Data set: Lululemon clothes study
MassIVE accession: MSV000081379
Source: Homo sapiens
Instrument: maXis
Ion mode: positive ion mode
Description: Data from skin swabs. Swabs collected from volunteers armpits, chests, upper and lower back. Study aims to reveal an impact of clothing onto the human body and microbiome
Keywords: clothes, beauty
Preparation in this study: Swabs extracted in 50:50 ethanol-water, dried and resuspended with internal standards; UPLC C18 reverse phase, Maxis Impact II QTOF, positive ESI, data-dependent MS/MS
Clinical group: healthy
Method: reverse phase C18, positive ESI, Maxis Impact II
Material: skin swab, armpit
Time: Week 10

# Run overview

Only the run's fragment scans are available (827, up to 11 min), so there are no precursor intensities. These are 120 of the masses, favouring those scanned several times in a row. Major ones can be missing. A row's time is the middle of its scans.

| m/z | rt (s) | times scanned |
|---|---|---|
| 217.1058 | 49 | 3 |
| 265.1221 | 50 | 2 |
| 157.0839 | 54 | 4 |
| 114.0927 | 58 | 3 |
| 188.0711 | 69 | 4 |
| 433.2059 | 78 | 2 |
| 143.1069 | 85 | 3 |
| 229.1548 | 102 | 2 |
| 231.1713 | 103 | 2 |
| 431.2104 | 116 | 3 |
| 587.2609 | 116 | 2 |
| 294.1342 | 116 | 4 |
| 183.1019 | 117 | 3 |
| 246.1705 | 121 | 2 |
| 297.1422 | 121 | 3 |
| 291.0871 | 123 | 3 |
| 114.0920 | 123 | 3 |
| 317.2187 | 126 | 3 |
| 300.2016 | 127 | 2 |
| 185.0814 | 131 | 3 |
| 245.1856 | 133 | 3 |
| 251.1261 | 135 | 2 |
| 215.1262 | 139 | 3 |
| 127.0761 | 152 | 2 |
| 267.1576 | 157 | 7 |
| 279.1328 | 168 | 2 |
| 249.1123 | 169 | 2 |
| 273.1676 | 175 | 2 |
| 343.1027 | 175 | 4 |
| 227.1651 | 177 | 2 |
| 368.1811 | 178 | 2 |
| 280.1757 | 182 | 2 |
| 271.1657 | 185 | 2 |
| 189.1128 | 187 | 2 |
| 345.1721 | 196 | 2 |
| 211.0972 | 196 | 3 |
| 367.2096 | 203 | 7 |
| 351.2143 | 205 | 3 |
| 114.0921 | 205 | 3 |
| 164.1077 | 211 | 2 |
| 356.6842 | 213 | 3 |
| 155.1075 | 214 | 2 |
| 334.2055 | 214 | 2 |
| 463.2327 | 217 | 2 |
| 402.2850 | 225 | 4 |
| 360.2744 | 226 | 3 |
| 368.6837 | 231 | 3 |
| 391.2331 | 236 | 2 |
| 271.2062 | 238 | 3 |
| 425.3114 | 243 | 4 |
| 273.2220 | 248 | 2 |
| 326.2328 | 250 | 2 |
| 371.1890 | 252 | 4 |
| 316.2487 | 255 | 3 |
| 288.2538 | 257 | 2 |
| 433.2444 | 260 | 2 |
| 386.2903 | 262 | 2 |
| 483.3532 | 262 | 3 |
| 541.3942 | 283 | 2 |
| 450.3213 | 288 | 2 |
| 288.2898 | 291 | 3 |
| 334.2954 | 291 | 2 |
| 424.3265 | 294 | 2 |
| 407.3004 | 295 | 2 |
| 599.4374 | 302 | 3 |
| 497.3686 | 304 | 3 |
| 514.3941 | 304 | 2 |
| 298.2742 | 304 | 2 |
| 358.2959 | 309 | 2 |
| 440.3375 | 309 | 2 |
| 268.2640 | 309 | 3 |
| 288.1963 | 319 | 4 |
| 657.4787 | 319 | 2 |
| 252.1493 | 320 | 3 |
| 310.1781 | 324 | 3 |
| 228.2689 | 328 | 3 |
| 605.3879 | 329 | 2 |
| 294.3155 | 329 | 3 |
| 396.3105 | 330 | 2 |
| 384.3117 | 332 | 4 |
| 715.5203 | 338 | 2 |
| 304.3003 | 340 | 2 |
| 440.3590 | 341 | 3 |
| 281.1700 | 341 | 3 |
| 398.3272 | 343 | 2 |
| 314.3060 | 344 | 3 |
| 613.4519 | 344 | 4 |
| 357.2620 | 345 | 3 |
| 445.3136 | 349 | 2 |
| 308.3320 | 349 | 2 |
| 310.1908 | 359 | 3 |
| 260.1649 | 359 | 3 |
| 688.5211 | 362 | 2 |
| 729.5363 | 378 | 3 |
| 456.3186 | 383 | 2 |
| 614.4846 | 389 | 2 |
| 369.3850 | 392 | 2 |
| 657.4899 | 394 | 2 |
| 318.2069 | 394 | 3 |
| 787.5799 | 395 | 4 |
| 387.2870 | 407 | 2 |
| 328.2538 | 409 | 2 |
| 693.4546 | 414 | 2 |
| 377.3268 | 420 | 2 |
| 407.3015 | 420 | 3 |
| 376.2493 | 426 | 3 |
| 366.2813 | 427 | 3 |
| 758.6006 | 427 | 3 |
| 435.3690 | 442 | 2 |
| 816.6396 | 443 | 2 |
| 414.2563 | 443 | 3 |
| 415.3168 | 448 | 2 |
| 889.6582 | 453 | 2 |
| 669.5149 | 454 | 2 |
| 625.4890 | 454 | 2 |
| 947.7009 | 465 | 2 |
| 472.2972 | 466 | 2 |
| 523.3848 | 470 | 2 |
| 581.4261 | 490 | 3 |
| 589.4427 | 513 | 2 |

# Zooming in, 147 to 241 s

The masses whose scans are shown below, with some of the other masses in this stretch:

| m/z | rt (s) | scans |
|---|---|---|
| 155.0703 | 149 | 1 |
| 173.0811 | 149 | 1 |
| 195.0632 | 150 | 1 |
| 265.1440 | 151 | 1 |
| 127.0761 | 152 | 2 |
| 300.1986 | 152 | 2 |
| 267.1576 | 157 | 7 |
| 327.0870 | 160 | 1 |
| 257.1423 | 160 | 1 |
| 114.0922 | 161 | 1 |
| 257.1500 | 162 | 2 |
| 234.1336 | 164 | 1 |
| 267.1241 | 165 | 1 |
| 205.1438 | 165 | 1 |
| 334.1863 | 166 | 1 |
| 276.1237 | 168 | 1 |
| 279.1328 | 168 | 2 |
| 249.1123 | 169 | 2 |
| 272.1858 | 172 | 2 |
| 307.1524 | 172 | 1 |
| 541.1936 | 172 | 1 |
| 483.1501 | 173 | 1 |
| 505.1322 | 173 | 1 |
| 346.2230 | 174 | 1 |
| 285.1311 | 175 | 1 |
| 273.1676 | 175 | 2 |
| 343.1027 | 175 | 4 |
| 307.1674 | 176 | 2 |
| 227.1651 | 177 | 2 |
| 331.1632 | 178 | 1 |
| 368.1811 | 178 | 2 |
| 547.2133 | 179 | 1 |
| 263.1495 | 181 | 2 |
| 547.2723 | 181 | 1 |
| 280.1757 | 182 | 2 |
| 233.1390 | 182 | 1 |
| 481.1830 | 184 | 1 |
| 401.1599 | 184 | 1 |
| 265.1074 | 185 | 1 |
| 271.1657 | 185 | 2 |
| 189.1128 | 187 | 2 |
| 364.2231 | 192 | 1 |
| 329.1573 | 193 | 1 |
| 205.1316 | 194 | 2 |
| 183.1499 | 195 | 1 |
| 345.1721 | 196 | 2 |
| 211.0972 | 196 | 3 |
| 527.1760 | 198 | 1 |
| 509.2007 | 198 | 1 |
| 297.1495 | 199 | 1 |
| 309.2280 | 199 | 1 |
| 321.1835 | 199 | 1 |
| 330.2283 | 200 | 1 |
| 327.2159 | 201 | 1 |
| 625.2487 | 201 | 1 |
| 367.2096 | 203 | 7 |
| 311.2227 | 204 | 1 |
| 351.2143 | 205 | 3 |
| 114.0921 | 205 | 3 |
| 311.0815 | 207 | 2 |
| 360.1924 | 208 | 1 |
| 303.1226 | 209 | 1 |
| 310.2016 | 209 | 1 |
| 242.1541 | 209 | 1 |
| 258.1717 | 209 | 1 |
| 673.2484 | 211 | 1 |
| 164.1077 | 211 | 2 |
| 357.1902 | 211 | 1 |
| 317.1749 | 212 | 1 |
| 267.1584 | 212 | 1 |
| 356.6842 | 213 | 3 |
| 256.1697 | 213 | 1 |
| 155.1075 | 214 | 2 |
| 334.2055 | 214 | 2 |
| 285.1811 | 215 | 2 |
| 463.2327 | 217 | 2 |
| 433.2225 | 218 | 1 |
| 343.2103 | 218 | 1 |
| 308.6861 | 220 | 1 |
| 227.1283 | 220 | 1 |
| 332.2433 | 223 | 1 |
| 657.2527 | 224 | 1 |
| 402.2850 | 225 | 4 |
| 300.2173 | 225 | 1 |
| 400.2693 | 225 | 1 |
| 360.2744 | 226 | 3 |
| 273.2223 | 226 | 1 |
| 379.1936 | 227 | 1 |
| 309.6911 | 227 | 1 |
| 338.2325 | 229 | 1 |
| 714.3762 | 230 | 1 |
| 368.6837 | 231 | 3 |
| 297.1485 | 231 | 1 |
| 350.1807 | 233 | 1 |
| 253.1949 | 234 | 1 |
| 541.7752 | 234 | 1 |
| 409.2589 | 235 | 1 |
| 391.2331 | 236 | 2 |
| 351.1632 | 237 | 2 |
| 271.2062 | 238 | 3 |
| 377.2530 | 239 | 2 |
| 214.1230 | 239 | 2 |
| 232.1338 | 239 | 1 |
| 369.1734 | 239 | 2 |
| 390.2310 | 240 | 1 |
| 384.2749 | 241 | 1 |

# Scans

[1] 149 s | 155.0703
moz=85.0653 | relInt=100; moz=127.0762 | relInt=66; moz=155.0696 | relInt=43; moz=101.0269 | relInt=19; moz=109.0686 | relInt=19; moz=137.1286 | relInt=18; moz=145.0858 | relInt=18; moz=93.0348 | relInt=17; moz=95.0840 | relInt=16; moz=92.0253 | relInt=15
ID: Ion C8H11O3+, likely [M+H]+ of C8H10O3; structure open.
Chance of each structure for C8H10O3 [M+H]+: 3-acetyl-3-methyl-4-methylideneoxolan-2-one, C=C1COC(=O)C1(C)C(C)=O: 0.20; 3-but-1-enyloxolane-2,5-dione, CCC=CC1CC(=O)OC1=O: 0.09; 3-but-1-en-2-yloxolane-2,5-dione, C=C(CC)C1CC(=O)OC1=O: 0.07; none of these: 0.64
Peak formulas, by exact mass: 85.0653 C5H9O+; 93.0348 C6H5O+; 127.0762 C7H11O2+; 155.0696 C8H11O3+ (precursor)

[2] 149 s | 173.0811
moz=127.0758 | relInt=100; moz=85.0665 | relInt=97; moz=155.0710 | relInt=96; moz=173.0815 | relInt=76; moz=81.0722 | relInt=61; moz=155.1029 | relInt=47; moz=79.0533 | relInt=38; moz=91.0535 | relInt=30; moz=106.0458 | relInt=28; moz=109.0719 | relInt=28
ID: Ion C8H13O4+, likely [M+H]+ of C8H12O4; structure open.
Peak formulas, by exact mass: 79.0533 C6H7+; 85.0665 C5H9O+; 91.0535 C7H7+; 127.0758 C7H11O2+; 155.0710 C8H11O3+; 173.0815 C8H13O4+ (precursor)

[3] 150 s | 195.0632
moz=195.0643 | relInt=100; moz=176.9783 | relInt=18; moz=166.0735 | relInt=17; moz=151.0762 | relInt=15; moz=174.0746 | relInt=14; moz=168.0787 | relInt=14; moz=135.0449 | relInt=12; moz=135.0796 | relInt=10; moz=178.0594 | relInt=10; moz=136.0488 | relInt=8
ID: Elutes with scan 2, and together they fit one molecule, C8H12O4, as [M+H]+ there and [M+Na]+ here. So this ion is probably C8H12NaO4+.

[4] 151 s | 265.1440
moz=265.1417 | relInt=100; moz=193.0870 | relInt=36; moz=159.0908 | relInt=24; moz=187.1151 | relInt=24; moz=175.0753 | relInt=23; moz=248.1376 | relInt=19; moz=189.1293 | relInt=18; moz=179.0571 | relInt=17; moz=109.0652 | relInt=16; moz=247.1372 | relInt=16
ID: Ion formula probably C15H21O4+.

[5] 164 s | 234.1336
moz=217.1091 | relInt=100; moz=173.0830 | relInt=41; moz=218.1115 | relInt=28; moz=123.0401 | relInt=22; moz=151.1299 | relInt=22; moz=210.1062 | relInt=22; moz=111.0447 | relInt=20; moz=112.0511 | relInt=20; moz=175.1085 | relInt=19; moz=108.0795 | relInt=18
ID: Ion formula probably C10H20NO5+.
Chance of each structure: Lactone G (AA-DEG), O=C1CCCCC(=O)OCCOCCO1 as [M+NH4]+: 0.18; Hopantenic acid, CC(C)(CO)C(O)C(=O)NCCCC(=O)O as [M+H]+: 0.03; none of these: 0.79
Peak formulas, by exact mass: 108.0795 C7H10N+; 111.0447 C6H7O2+; 173.0830 C8H13O4+; 217.1091 C10H17O5+

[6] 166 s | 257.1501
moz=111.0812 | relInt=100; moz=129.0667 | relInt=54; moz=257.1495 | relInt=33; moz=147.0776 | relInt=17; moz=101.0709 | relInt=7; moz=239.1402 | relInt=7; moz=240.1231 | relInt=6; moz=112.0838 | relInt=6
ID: The ion is C12H21N2O4+. Likely class: Carboxylic acids and derivatives.
Peak formulas, by exact mass: 101.0709 C4H9N2O+; 111.0812 C7H11O+; 129.0667 C5H9N2O2+; 147.0776 C5H11N2O3+; 239.1402 C12H19N2O3+; 240.1231 C12H18NO4+; 257.1495 C12H21N2O4+ (precursor)

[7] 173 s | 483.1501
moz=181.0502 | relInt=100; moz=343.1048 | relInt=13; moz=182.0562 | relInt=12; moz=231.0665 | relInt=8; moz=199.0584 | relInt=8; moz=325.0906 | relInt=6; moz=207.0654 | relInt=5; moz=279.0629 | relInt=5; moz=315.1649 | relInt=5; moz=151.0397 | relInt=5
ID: Ion C22H27O12+, likely [M+H]+ of C22H26O12; structure open. Likely class: Tannins.
Chance of each structure for C22H26O12 [M+H]+: 4-Hydroxy-2-methoxyphenol 1-O-(6-O-syringoyl)glucoside, COc1cc(O)ccc1OC1OC(COC(=O)c2cc(OC)c(O)c(OC)c2)C(O)C(O)C1O: 0.19; COc1cc(OC2OC(COC(=O)c3cc(OC)c(O)c(OC)c3)C(O)C(O)C2O)ccc1O: 0.11; none of these: 0.70
Peak formulas, by exact mass: 151.0397 C8H7O3+; 181.0502 C9H9O4+; 199.0584 C9H11O5+; 207.0654 C11H11O4+; 231.0665 C13H11O4+; 325.0906 C15H17O8+; 343.1048 C15H19O9+

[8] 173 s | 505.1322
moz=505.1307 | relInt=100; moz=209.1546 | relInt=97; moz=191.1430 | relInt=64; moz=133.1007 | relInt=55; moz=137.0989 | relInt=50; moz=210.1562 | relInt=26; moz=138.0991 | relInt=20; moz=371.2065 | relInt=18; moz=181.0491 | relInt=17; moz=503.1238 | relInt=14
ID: Elutes with scan 7, and the two masses fit one molecule, C22H26O12, as [M+H]+ there and [M+Na]+ here. [M+Na]+ of C22H26O12; a weak lead is 4-Hydroxy-2-methoxyphenol 1-O-(6-O-syringoyl)glucoside, COc1cc(O)ccc1OC1OC(COC(=O)c2cc(OC)c(O)c(OC)c2)C(O)C(O)C1O or something close to it. Likely class: Tannins. This ion alone may not settle the call.
Peak formulas, by exact mass: 209.1546 C13H21O2+

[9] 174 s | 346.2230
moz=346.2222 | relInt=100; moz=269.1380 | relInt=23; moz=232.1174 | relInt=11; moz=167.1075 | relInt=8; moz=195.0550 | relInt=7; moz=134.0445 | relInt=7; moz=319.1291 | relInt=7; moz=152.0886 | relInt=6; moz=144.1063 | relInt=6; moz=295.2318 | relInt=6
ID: Unassigned.

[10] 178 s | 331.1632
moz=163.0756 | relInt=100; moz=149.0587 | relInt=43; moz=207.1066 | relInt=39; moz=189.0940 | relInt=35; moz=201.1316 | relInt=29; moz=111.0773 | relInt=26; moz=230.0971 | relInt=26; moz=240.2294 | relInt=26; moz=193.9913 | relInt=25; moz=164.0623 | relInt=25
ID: Candidate ion formulas, none certain: C18H23N2O4+ 0.08.

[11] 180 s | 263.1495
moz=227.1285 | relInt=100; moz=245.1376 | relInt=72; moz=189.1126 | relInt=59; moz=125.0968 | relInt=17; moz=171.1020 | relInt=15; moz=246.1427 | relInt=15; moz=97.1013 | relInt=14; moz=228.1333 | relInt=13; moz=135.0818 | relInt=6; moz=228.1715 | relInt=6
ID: Ion C12H23O6+, likely [M+H]+ of C12H22O6; structure open. Likely class: Hydroxy acids and derivatives.
Peak formulas, by exact mass: 97.1013 C7H13+; 125.0968 C8H13O+; 135.0818 C9H11O+; 171.1020 C9H15O3+; 189.1126 C9H17O4+; 227.1285 C12H19O4+; 245.1376 C12H21O5+

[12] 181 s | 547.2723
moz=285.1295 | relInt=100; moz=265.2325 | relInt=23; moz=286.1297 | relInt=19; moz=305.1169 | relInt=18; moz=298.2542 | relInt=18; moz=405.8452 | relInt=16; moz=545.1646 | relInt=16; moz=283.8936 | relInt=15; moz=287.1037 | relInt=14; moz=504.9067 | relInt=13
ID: Elutes with scan 11, and together they fit one molecule, C12H22O6, as [M+H]+ there and [2M+Na]+ here. So this ion is probably C24H44NaO12+.

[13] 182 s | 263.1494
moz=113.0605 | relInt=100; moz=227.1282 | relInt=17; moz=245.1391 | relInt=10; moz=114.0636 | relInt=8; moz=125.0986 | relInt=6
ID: Ion C12H23O6+, likely [M+H]+ of C12H22O6; structure open.
Chance of each structure for C12H22O6 [M+H]+: C=C(C)C(=O)OCCOCCOCCOCCO: 0.15; CC(=O)CCCC(=O)OCCOCCOCCO (in silico): 0.04; CC=CC(=O)OCCOCCOCCOCCO: 0.04; O=C(OCCOCCOCCOCCO)C1CC1 (in silico): 0.03; none of these: 0.74
Peak formulas, by exact mass: 113.0605 C6H9O2+; 227.1282 C12H19O4+; 245.1391 C12H21O5+

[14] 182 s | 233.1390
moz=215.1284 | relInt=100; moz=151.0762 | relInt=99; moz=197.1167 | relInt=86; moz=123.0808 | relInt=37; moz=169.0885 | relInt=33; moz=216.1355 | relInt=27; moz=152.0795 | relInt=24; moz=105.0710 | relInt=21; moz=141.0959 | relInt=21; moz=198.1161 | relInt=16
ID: Ion C11H21O5+, likely [M+H]+ of C11H20O5; structure open.
Peak formulas, by exact mass: 105.0710 C8H9+; 123.0808 C8H11O+; 151.0762 C9H11O2+; 197.1167 C11H17O3+; 215.1284 C11H19O4+

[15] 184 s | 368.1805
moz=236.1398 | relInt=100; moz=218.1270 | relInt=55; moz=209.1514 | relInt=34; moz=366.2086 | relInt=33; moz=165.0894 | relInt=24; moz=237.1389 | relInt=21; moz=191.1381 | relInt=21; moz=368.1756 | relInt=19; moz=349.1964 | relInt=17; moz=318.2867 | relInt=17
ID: Precursor loses C5H8O4 to 236.1398.

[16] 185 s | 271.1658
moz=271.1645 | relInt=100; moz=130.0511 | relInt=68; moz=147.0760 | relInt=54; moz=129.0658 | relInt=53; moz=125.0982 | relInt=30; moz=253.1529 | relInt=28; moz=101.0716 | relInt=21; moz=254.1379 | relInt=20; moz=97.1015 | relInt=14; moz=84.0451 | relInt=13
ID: The ion is C13H23N2O4+. Likely class: Carboxylic acids and derivatives.
Peak formulas, by exact mass: 84.0451 C4H6NO+; 97.1015 C7H13+; 101.0716 C4H9N2O+; 129.0658 C5H9N2O2+; 130.0511 C5H8NO3+; 147.0760 C5H11N2O3+; 253.1529 C13H21N2O3+; 254.1379 C13H20NO4+; 271.1645 C13H23N2O4+ (precursor)

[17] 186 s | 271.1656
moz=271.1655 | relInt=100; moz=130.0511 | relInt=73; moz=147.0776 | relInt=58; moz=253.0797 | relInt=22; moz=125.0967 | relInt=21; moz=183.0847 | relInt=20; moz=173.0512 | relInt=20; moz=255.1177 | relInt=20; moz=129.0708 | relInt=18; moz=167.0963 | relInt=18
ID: Ion formula probably C13H23N2O4+.

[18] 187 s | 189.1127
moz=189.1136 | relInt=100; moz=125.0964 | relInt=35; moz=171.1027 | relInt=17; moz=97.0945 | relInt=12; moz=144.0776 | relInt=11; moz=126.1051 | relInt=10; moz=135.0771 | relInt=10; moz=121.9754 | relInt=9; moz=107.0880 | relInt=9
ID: Ion C9H17O4+, likely [M+H]+ of C9H16O4; structure open.
Chance of each structure for C9H16O4 [M+H]+: Azelaic acid, O=C(O)CCCCCCCC(=O)O: 0.13; none of these: 0.87
Peak formulas, by exact mass: 125.0964 C8H13O+; 171.1027 C9H15O3+; 189.1136 C9H17O4+ (precursor)

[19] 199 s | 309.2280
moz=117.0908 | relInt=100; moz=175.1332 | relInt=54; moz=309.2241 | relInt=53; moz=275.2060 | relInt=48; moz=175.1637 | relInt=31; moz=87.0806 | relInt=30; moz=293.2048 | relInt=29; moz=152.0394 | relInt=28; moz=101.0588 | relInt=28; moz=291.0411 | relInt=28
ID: The ion is C15H33O6+. A better scan would help confirm this. Some main peaks are unassigned, so the spectrum may be mixed.

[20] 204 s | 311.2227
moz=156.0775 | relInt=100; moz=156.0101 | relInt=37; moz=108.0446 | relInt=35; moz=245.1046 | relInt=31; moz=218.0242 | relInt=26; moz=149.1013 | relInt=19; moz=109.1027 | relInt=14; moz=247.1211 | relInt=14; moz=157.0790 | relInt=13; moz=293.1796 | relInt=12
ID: Ion formula probably C18H31O4+. A better scan would help confirm this.

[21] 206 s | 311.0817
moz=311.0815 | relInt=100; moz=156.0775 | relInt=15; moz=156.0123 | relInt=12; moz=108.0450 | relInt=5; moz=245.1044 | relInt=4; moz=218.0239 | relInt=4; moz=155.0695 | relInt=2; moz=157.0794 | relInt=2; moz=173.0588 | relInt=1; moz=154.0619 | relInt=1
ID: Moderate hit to Sulfadimethoxine, COc1cc(NS(=O)(=O)c2ccc(N)cc2)nc(OC)n1; C12H14N4O4S as [M+H]+. The formula is firmer than the structure. Could also be Sulfadoxine (COc1ncnc(NS(=O)(=O)c2ccc(N)cc2)c1OC). (Benzenoids > Benzene and substituted derivatives).
Peak formulas, by exact mass: 108.0450 C6H6NO+; 154.0619 C6H8N3O2+; 155.0695 C8H11O3+; 156.0123 C6H6NO2S+; 156.0775 C6H10N3O2+; 218.0239 C6H8N3O4S+; 245.1044 C12H13N4O2+; 311.0815 C12H15N4O4S+ (precursor)

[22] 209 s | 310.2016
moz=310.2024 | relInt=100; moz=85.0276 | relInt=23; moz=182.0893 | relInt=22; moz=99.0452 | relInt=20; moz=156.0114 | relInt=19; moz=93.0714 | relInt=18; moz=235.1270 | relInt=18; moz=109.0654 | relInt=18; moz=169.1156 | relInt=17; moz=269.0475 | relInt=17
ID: Ion formula probably C17H28NO4+. Some main peaks are unassigned, so the spectrum may be mixed.

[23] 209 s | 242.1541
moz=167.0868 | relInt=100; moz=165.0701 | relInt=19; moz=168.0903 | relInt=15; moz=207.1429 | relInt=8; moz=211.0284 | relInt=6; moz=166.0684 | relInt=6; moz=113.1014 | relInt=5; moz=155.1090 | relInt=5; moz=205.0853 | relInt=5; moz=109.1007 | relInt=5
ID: The ion is C16H20NO+. Likely class: Benzene and substituted derivatives.
Peak formulas, by exact mass: 109.1007 C8H13+; 165.0701 C13H9+; 167.0868 C13H11+

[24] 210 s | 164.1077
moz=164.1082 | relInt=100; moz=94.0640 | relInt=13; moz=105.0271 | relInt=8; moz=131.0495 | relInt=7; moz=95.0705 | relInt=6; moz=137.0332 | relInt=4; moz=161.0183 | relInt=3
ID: Ion formula probably C10H14NO+. A better scan would help confirm this.

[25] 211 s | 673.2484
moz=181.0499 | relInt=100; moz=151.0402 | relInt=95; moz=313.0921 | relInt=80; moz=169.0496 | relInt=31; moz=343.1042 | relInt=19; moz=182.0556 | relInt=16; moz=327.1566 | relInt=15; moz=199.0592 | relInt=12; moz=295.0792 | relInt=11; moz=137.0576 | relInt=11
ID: Ion C34H41O14+, likely [M+H]+ of C34H40O14; structure open. Likely class: Tannins.
Chance of each structure for C34H40O14 [M+H]+: COc1cc(C(=O)OCC2OC(OCC3c4cc(CCCO)cc(OC)c4OC3c3ccc(O)c(OC)c3)C(O)C(O)C2O)ccc1O (in silico): 0.10; COc1cc(OC2OC(COC(=O)c3ccc(O)c(OC)c3)C(O)C(O)C2O)cc(C2Oc3c(OC)cc(CCCO)cc3C2CO)c1: 0.06; Saccharumoside A, COc1cc(C(=O)OCC2OC(Oc3ccc(C4Oc5c(OC)cc(CCCO)cc5C4CO)cc3OC)C(O)C(O)C2O)ccc1O: 0.03; none of these: 0.81
Peak formulas, by exact mass: 151.0402 C8H7O3+; 169.0496 C8H9O4+; 181.0499 C9H9O4+; 199.0592 C9H11O5+; 295.0792 C14H15O7+; 313.0921 C14H17O8+; 327.1566 C20H23O4+; 343.1042 C15H19O9+

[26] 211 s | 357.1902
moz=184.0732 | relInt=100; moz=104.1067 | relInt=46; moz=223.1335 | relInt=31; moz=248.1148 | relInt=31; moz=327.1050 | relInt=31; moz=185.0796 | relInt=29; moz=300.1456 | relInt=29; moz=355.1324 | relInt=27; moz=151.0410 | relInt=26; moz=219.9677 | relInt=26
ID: By mass alone: 104.1067 C5H14NO+.

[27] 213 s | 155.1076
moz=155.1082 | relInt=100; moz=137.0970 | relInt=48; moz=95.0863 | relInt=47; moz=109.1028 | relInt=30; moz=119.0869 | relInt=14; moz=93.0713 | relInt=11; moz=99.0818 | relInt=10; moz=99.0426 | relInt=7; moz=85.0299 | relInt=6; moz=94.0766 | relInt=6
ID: The ion is C9H15O2+.
Peak formulas, by exact mass: 85.0299 C4H5O2+; 93.0713 C7H9+; 95.0863 C7H11+; 99.0426 C5H7O2+; 99.0818 C6H11O+; 109.1028 C8H13+; 119.0869 C9H11+; 137.0970 C9H13O+; 155.1082 C9H15O2+ (precursor)

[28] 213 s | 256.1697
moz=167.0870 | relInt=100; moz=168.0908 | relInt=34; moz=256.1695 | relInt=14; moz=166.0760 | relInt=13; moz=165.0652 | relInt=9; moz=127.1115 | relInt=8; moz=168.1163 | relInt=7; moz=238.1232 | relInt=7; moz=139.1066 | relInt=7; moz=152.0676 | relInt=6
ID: The ion is C17H22NO+. Likely class: Benzene and substituted derivatives.
Peak formulas, by exact mass: 127.1115 C8H15O+; 167.0870 C13H11+; 256.1695 C17H22NO+ (precursor)

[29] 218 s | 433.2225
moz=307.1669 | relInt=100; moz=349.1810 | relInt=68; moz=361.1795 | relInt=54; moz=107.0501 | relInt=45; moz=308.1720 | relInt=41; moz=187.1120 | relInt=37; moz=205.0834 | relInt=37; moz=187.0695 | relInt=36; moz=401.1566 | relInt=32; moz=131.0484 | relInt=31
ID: Ion formula probably C24H33O7+. A better scan would help confirm this.

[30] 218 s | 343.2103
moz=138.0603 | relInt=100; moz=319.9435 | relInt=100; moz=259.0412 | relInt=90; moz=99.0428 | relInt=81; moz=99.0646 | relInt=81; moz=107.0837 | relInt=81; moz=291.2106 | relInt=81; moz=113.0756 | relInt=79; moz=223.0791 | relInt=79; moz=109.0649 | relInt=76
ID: Ion formula probably C18H31O6+. The call may need more than this one scan. Some main peaks are unassigned, so the spectrum may be mixed.

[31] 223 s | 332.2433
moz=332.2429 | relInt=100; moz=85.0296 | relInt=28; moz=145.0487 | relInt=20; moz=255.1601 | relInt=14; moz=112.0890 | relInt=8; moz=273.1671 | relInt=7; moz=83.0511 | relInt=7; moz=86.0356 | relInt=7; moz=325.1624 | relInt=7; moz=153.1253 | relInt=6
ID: Lipid: CAR 10:0;O (C17H33NO5, [M+H]+).
Peak formulas, by exact mass: 83.0511 C5H7O+; 85.0296 C4H5O2+; 145.0487 C6H9O4+; 255.1601 C14H23O4+; 273.1671 C14H25O5+; 332.2429 C17H34NO5+ (precursor)

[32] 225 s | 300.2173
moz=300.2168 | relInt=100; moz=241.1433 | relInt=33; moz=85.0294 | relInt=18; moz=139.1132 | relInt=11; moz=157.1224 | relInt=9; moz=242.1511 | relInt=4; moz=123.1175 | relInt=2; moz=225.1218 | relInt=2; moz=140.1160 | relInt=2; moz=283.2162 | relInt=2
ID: Ion formula probably C16H30NO4+. Likely class: Fatty Acyls.
Peak formulas, by exact mass: 85.0294 C4H5O2+; 123.1175 C9H15+; 139.1132 C9H15O+; 157.1224 C9H17O2+; 241.1433 C13H21O4+; 300.2168 C16H30NO4+ (precursor)

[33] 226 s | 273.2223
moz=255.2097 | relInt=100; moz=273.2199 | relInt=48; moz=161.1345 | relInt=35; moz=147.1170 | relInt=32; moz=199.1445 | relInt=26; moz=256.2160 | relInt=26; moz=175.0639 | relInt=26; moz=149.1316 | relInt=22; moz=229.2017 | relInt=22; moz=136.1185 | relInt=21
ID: The ion is C19H29O+. Some main peaks are unassigned, so the spectrum may be mixed.

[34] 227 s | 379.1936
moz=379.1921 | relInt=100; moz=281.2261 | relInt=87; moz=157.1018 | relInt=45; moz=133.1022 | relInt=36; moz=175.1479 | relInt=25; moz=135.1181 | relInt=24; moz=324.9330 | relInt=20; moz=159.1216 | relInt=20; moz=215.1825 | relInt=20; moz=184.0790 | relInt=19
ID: By mass alone: 135.1181 C10H15+.

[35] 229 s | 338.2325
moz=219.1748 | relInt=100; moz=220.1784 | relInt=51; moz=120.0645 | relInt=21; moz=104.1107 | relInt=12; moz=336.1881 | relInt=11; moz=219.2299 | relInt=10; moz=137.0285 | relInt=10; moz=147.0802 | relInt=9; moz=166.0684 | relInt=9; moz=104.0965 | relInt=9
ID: Ion C19H32NO4+, likely [M+H]+ of C19H31NO4; structure open.
Peak formulas, by exact mass: 120.0645 C4H10NO3+; 147.0802 C10H11O+; 219.1748 C15H23O+

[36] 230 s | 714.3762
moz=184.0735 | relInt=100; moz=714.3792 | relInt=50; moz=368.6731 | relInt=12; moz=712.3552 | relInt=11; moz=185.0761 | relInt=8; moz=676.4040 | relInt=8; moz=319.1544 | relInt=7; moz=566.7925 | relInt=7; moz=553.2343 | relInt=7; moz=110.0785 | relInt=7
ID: Unknown.

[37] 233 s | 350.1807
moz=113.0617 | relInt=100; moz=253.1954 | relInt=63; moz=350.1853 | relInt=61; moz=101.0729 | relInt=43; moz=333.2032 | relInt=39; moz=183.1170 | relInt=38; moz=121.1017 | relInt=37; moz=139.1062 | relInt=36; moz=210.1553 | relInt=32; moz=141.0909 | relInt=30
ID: By mass alone: 113.0617 C6H9O2+, 101.0729 C4H9N2O+.

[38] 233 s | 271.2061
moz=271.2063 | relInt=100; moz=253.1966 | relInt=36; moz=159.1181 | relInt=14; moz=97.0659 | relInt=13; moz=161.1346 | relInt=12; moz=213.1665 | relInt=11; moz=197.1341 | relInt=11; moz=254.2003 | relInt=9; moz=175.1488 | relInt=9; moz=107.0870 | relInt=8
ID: The ion is C19H27O+. Likely class: Steroids and steroid derivatives.
Peak formulas, by exact mass: 97.0659 C6H9O+; 107.0870 C8H11+; 159.1181 C12H15+; 175.1488 C13H19+; 197.1341 C15H17+; 253.1966 C19H25+; 271.2063 C19H27O+ (precursor)

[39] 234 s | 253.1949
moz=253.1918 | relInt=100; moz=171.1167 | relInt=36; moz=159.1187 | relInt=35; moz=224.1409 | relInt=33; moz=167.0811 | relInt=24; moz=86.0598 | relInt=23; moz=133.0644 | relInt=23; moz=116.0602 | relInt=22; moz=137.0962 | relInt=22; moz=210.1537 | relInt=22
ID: No annotation.

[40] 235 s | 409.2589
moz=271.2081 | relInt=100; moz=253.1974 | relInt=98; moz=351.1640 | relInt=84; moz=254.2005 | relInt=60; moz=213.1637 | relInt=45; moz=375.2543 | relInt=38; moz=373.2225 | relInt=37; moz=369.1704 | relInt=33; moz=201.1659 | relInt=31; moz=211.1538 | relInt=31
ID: Ion formula probably C23H37O6+. Some main peaks are unassigned, so the spectrum may be mixed.

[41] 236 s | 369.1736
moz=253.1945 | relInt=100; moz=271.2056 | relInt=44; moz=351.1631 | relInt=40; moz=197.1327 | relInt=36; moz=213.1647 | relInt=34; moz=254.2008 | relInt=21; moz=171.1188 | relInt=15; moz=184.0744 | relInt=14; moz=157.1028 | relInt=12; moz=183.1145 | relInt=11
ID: Tentative: dehydroepiandrosterone sulfate (C19H28O5S, [M+H]+), C1CC(OS(=O)(=O)O)CC2=CCC3C4CCC(=O)C4(C)CCC3C12C, or a close isomer. Compound class: Lipids and lipid-like molecules > Steroids and steroid derivatives.
Peak formulas, by exact mass: 197.1327 C15H17+; 213.1647 C16H21+; 271.2056 C19H27O+; 351.1631 C19H27O4S+

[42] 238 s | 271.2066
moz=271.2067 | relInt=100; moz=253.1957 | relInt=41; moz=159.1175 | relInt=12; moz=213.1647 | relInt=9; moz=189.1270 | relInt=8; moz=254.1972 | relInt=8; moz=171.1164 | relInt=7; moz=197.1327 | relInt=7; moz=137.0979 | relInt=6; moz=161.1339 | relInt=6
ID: The ion is C19H27O+.
Peak formulas, by exact mass: 137.0979 C9H13O+; 159.1175 C12H15+; 161.1339 C12H17+; 171.1164 C13H15+; 189.1270 C13H17O+; 197.1327 C15H17+; 213.1647 C16H21+; 253.1957 C19H25+; 271.2067 C19H27O+ (precursor)

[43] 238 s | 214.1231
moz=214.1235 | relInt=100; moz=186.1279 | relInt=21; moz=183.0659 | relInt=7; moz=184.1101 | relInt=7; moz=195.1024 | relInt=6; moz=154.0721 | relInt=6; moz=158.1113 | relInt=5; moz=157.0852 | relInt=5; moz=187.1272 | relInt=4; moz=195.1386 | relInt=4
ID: Ion formula probably C14H16NO+.
Chance of each structure for C14H15NO [M+H]+: 5,7,9-trimethyl-1,3-dihydrofuro[3,4-b]quinoline, Cc1cc(C)c2nc3c(c(C)c2c1)COC3: 0.11; none of these: 0.89
Peak formulas, by exact mass: 184.1101 C13H14N+; 186.1279 C13H16N+; 214.1235 C14H16NO+ (precursor)

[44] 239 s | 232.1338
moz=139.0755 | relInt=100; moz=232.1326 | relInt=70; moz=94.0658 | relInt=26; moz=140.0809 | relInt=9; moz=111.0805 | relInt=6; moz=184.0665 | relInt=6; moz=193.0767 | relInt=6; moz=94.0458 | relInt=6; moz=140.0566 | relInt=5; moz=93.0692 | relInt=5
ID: Ion C14H18NO2+, likely [M+H]+ of C14H17NO2; structure open. Likely class: Benzene and substituted derivatives.
Chance of each structure for C14H17NO2 [M+H]+: 6-ethyl-N-phenyl-3,4-dihydro-2H-pyran-5-carboxamide, CCC1=C(C(=O)Nc2ccccc2)CCCO1: 0.13; O=C(CC1CCCCC1=O)Nc1ccccc1 (in silico): 0.10; none of these: 0.77
Peak formulas, by exact mass: 93.0692 C7H9+; 94.0658 C6H8N+; 111.0805 C7H11O+; 139.0755 C8H11O2+; 232.1326 C14H18NO2+ (precursor)

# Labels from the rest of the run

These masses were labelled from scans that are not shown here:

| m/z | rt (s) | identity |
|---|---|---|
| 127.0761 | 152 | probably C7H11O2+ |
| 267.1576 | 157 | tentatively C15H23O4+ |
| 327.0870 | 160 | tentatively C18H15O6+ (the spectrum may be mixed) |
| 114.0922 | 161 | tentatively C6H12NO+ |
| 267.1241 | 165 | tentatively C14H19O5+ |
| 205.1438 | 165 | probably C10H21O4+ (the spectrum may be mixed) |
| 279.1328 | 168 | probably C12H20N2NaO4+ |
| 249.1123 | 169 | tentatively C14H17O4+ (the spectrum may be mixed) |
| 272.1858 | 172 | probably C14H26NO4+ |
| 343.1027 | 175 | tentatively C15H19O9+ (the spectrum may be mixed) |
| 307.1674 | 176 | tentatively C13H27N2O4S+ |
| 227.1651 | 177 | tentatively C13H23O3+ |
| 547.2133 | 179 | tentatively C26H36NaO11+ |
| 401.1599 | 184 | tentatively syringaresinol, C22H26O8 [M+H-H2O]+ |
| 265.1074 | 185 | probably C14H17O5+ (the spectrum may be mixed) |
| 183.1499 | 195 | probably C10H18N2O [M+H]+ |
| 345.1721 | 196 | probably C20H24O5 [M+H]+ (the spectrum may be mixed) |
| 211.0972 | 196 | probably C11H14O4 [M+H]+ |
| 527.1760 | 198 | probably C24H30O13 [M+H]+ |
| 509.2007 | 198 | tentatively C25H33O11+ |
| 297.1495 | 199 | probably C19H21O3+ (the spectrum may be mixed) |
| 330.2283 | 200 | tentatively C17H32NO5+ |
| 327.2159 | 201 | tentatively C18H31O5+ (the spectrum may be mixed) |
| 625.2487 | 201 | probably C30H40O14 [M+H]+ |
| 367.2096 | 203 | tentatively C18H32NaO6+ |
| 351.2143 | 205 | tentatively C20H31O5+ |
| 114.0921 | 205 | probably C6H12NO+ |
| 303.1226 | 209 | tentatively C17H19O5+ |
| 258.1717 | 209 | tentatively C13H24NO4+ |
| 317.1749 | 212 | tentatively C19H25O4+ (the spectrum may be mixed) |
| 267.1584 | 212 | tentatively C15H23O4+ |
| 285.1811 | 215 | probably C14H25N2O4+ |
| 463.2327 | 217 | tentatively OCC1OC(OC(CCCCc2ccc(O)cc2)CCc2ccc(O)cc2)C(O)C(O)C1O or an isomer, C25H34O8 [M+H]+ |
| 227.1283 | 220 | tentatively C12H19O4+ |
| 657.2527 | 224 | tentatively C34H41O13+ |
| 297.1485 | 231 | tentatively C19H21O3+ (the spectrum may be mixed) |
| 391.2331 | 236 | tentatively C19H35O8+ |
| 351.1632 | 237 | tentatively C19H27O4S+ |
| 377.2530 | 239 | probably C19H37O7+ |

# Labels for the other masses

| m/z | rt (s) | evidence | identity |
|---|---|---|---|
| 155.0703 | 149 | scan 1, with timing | probably [M+H-H2O]+ of the molecule that gives 173.0811 (C8H12O4) |
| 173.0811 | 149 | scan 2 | probably C8H12O4 [M+H]+ |
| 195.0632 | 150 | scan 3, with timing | probably [M+Na]+ of the molecule that gives 173.0811 (C8H12O4) |
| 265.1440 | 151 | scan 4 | tentatively C15H21O4+ |
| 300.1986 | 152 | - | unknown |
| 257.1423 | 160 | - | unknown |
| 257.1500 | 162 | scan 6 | C12H21N2O4+ |
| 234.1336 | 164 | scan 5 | tentatively C10H20NO5+ |
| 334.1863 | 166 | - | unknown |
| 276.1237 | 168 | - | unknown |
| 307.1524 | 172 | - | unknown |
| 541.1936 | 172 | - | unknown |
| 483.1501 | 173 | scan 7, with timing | probably [M+H]+ of the molecule that gives 505.1322 (C22H26O12) |
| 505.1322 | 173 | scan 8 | tentatively 4-Hydroxy-2-methoxyphenol 1-O-(6-O-syringoyl)glucoside or an isomer, C22H26O12 [M+Na]+ |
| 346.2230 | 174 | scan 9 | unknown |
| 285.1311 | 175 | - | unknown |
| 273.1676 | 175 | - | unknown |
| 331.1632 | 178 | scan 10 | unknown |
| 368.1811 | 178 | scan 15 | unknown |
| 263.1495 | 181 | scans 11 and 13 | probably C12H22O6 [M+H]+ |
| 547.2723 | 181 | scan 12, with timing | probably [2M+Na]+ of the molecule that gives 263.1495 (C12H22O6) |
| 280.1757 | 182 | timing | probably [M+NH4]+ of the molecule that gives 263.1495 (C12H22O6) |
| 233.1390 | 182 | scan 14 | probably C11H20O5 [M+H]+ |
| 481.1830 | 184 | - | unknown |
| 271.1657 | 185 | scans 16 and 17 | C13H23N2O4+ |
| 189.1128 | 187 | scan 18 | probably C9H16O4 [M+H]+ |
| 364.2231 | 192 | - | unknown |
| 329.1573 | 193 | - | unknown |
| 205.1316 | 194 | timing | probably [M+Na]+ of the molecule that gives 183.1499 (C10H18N2O) |
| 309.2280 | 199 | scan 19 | probably C15H33O6+ (the spectrum may be mixed) |
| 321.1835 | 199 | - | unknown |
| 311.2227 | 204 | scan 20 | tentatively C18H31O4+ |
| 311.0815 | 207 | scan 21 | tentatively Sulfadimethoxine or an isomer, C12H14N4O4S [M+H]+, often an added standard |
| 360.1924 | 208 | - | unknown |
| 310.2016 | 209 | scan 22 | tentatively C17H28NO4+ (the spectrum may be mixed) |
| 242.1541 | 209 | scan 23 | C16H20NO+ |
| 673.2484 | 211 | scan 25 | probably C34H40O14 [M+H]+ |
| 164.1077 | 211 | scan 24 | tentatively C10H14NO+ |
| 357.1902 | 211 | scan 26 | unknown |
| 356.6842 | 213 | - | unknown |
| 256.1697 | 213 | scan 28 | C17H22NO+ |
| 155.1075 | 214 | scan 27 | C9H15O2+ |
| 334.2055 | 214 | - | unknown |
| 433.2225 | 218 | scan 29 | tentatively C24H33O7+ |
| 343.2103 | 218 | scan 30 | tentatively C18H31O6+ (the spectrum may be mixed) |
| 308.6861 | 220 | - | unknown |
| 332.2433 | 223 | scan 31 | CAR 10:0;O, C17H33NO5 [M+H]+ |
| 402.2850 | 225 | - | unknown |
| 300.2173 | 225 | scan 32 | tentatively C16H30NO4+ |
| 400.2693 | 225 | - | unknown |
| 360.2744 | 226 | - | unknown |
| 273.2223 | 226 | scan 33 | probably C19H29O+ (the spectrum may be mixed) |
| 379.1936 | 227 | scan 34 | unknown |
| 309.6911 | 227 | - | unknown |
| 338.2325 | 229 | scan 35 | probably C19H31NO4 [M+H]+ |
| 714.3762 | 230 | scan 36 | unknown |
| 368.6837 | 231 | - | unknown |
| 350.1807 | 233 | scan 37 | unknown |
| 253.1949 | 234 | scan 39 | unknown |
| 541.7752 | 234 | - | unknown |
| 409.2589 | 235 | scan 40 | tentatively C23H37O6+ (the spectrum may be mixed) |
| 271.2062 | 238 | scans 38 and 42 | C19H27O+ |
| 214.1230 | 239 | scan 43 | tentatively C14H16NO+ |
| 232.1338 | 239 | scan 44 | probably C14H17NO2 [M+H]+ |
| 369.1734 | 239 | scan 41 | tentatively dehydroepiandrosterone sulfate or an isomer, C19H28O5S [M+H]+ |
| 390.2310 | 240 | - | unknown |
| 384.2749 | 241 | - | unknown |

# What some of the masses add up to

- At 149 s, 3 masses probably come from one molecule, C8H12O4: 173.0811 [M+H]+, 195.0632 [M+Na]+ and 155.0703 [M+H-H2O]+.
- At 173 s, 2 masses probably come from one molecule, tentatively 4-Hydroxy-2-methoxyphenol 1-O-(6-O-syringoyl)glucoside or an isomer (C22H26O12): 505.1322 [M+Na]+ and 483.1501 [M+H]+.
- At 181 s, 3 masses probably come from one molecule, C12H22O6: 263.1495 [M+H]+, 280.1757 [M+NH4]+ and 547.2723 [2M+Na]+.
- At 195 s, 2 masses probably come from one molecule, C10H18N2O: 183.1499 [M+H]+ and 205.1316 [M+Na]+.